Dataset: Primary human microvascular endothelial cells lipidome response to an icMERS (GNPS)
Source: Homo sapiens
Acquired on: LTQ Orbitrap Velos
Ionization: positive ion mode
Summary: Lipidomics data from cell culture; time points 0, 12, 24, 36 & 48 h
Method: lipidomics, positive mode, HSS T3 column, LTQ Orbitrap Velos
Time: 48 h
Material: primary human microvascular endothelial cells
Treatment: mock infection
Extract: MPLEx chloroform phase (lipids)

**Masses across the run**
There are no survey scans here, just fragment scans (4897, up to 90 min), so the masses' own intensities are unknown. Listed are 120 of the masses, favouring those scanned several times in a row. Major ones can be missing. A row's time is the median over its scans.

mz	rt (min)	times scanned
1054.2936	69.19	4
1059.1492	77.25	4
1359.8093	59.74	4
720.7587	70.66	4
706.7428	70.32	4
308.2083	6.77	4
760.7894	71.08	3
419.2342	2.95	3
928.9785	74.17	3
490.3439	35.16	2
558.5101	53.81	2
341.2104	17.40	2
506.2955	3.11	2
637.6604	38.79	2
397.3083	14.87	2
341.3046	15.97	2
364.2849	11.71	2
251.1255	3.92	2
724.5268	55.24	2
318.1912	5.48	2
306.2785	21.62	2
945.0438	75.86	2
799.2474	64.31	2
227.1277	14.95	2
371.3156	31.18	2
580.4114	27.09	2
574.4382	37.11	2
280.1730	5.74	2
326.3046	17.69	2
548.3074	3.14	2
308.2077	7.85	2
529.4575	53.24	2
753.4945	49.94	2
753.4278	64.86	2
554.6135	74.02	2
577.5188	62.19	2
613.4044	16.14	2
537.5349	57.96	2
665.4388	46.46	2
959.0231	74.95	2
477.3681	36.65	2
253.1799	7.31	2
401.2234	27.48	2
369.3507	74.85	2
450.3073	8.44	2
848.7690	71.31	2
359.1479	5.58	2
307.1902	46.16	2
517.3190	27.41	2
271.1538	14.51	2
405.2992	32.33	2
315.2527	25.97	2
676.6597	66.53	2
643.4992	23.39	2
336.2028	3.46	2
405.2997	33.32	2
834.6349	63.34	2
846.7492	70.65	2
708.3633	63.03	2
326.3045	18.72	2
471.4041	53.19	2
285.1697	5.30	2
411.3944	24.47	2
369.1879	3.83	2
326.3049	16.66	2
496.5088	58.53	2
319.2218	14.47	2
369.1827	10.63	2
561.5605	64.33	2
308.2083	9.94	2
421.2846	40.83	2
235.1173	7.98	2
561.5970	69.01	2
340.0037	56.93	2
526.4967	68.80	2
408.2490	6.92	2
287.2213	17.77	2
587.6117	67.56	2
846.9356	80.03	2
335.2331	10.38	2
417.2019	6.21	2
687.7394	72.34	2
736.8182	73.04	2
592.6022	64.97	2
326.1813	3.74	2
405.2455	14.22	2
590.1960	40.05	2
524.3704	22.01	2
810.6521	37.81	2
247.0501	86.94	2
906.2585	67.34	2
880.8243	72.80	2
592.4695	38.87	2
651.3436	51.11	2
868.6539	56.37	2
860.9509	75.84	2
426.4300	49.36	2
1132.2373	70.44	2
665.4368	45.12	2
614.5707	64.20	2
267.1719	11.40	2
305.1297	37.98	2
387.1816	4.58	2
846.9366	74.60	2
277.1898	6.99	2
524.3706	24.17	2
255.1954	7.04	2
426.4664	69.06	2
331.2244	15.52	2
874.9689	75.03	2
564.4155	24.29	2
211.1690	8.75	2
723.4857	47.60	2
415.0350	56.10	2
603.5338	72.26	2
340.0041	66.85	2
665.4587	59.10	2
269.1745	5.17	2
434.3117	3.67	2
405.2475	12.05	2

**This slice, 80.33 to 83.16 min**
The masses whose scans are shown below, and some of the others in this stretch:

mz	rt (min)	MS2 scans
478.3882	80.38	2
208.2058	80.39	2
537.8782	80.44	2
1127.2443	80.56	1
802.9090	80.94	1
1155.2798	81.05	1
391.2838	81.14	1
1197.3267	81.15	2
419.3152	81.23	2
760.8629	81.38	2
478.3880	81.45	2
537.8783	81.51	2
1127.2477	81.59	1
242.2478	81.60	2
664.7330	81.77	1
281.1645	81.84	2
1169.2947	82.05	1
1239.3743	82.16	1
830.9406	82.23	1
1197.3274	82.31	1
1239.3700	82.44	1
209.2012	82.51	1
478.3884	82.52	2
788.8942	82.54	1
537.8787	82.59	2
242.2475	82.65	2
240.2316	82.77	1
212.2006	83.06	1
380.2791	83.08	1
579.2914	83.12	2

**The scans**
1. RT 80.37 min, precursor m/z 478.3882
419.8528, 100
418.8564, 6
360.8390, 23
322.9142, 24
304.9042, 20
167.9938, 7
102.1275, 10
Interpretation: Tentative composition C29H52NO4+. This scan alone may not settle the call. Much of the strong signal is not assigned to this ion.

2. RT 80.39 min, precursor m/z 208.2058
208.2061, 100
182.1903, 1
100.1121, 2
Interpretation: Ion formula C14H26N+; adduct and structure open.
Fragment ions: 100.1121 C6H14N+; 182.1903 C12H24N+ loss of C2H2; 208.2061 C14H26N+ (precursor)

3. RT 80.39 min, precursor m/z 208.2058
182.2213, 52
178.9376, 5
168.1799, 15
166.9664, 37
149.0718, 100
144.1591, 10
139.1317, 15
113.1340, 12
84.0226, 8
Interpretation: Tentative composition C14H26N+. Much of the strong signal is not assigned to this ion.

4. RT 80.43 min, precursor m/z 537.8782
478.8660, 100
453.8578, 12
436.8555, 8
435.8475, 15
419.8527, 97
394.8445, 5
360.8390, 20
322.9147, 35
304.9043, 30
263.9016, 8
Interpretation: Reads as inorganic or metal-containing ion.

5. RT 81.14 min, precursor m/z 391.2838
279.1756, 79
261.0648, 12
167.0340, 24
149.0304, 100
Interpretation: Tentative composition C24H39O4+. Much of the strong signal is not assigned to this ion.

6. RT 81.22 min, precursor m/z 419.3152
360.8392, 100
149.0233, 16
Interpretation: Likely formula C26H42O4 ([M+H]+, ion C26H43O4+). Much of the strong signal is not assigned to this ion.

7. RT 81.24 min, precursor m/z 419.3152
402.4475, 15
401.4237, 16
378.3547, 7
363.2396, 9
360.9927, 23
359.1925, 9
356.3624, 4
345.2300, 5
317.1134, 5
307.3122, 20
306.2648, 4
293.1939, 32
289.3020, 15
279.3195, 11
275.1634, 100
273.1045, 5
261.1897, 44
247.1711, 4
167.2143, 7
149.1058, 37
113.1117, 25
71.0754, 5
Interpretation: Tentative composition C26H43O4+. Much of the strong signal is not assigned to this ion.

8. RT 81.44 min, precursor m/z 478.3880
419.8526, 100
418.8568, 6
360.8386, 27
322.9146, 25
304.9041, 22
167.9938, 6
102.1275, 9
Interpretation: Tentative composition C29H52NO4+. This scan alone may not settle the call. Much of the strong signal is not assigned to this ion.

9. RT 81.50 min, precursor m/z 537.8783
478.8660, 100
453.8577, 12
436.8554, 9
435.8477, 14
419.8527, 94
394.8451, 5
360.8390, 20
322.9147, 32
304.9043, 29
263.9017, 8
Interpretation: Reads as inorganic or metal-containing ion.

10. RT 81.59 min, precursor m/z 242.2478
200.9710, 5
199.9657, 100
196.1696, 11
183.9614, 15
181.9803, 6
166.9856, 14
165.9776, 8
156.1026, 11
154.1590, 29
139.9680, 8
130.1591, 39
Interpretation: By mass alone: 154.1590 C10H20N+, 130.1591 C8H20N+.

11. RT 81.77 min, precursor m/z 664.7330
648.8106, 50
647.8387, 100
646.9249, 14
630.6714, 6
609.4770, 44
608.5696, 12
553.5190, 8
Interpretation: Reads as inorganic or metal-containing ion.

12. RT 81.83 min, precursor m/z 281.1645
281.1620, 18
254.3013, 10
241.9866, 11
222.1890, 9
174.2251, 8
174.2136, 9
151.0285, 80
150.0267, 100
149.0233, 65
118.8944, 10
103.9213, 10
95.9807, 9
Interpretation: Tentative composition C18H21N2O+. This scan alone may not settle the call.

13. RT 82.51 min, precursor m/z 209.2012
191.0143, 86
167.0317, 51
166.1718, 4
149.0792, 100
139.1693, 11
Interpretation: Reads as siloxane background ion. This scan alone may not settle the call.

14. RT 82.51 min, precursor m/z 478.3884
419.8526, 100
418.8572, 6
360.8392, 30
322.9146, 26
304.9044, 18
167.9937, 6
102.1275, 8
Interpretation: Tentative composition C29H52NO4+. This scan alone may not settle the call. Much of the strong signal is not assigned to this ion.

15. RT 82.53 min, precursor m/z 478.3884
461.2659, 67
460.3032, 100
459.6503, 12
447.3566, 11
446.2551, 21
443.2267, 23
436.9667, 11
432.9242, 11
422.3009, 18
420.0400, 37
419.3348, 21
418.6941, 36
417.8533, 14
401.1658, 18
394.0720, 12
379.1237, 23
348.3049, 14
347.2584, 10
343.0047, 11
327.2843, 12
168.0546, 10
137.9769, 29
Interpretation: Tentative composition C29H52NO4+. This scan alone may not settle the call. Much of the strong signal is not assigned to this ion.

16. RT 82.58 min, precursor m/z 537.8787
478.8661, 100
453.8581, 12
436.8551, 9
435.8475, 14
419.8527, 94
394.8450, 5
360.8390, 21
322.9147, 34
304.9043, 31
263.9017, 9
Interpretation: Reads as inorganic or metal-containing ion.

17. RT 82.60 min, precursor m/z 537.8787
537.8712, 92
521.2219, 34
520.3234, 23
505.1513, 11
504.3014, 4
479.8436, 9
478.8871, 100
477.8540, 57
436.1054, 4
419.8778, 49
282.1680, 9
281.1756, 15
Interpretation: Reads as inorganic or metal-containing ion. This scan alone may not settle the call.

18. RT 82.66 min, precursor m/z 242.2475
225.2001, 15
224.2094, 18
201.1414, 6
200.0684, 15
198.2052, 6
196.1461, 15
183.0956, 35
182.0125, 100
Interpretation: Tentative composition C15H32NO+. This scan alone may not settle the call. Much of the strong signal is not assigned to this ion.

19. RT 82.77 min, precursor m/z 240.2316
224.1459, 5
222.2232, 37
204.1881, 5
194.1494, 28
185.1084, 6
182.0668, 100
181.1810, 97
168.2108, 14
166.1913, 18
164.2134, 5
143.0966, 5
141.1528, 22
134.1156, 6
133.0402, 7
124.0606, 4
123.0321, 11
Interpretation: Tentative composition C15H30NO+. Much of the strong signal is not assigned to this ion.

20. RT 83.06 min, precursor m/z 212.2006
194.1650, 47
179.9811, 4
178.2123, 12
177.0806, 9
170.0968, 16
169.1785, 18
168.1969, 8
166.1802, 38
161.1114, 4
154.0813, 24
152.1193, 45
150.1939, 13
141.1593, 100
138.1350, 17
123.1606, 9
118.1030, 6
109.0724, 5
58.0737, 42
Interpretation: Tentative composition C13H26NO+. Much of the strong signal is not assigned to this ion.

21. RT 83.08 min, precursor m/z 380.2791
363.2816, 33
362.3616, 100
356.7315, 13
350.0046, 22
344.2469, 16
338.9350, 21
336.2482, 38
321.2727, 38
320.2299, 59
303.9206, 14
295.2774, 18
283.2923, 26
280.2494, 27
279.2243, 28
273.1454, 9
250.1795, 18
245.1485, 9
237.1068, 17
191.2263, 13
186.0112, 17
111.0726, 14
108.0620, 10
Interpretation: Tentative composition C22H38NO4+. Much of the strong signal is not assigned to this ion.

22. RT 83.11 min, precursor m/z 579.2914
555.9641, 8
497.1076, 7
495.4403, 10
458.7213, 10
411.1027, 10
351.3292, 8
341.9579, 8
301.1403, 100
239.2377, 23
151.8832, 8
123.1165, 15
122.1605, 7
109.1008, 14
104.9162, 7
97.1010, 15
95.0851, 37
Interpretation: Tentative composition C32H44NaO8+.
Fragment ions: 95.0851 C7H11+; 97.1010 C7H13+; 109.1008 C8H13+; 123.1165 C9H15+; 239.2377 C16H31O+; 301.1403 C16H22NaO4+; 411.1027 C20H20NaO8+

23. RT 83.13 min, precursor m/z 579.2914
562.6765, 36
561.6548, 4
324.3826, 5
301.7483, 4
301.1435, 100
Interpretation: Tentative composition C32H44NaO8+.
Fragment ions: 301.1435 C18H21O4+

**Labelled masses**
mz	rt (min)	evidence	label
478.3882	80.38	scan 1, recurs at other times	tentatively C29H52NO4+ (the spectrum may be mixed) (perhaps background, or a peak's tail)
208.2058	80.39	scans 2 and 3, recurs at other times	C14H26N+ (perhaps background, or a peak's tail)
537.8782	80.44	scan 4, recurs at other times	probably an inorganic or metal-containing ion (perhaps background, or a peak's tail)
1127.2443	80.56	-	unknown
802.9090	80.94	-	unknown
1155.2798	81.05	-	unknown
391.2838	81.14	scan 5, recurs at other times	tentatively C24H39O4+ (the spectrum may be mixed) (perhaps background, or a peak's tail)
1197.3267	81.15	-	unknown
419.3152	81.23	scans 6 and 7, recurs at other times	probably C26H42O4 [M+H]+ (the spectrum may be mixed) (perhaps background, or a peak's tail)
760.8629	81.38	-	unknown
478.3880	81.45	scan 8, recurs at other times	tentatively C29H52NO4+ (the spectrum may be mixed) (perhaps background, or a peak's tail)
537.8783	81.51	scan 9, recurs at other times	probably an inorganic or metal-containing ion (perhaps background, or a peak's tail)
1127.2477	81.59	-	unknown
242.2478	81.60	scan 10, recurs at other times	unknown (perhaps background, or a peak's tail)
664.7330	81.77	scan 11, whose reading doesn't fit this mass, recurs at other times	unknown (perhaps background, or a peak's tail)
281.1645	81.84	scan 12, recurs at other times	tentatively C18H21N2O+ (perhaps background, or a peak's tail)
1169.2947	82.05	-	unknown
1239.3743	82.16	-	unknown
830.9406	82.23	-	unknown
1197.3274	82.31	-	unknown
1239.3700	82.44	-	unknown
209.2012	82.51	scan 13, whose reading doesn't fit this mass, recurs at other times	unknown (perhaps background, or a peak's tail)
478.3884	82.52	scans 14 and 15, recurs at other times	tentatively C29H52NO4+ (the spectrum may be mixed) (perhaps background, or a peak's tail)
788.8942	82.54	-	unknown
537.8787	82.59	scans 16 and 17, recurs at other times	probably an inorganic or metal-containing ion (perhaps background, or a peak's tail)
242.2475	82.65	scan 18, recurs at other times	tentatively C15H32NO+ (the spectrum may be mixed) (perhaps background, or a peak's tail)
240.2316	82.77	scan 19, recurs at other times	tentatively C15H30NO+ (the spectrum may be mixed) (perhaps background, or a peak's tail)
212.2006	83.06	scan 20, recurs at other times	tentatively C13H26NO+ (the spectrum may be mixed) (perhaps background, or a peak's tail)
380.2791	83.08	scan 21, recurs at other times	tentatively C22H38NO4+ (the spectrum may be mixed) (perhaps background, or a peak's tail)
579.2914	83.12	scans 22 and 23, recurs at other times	tentatively C32H44NaO8+ (perhaps background, or a peak's tail)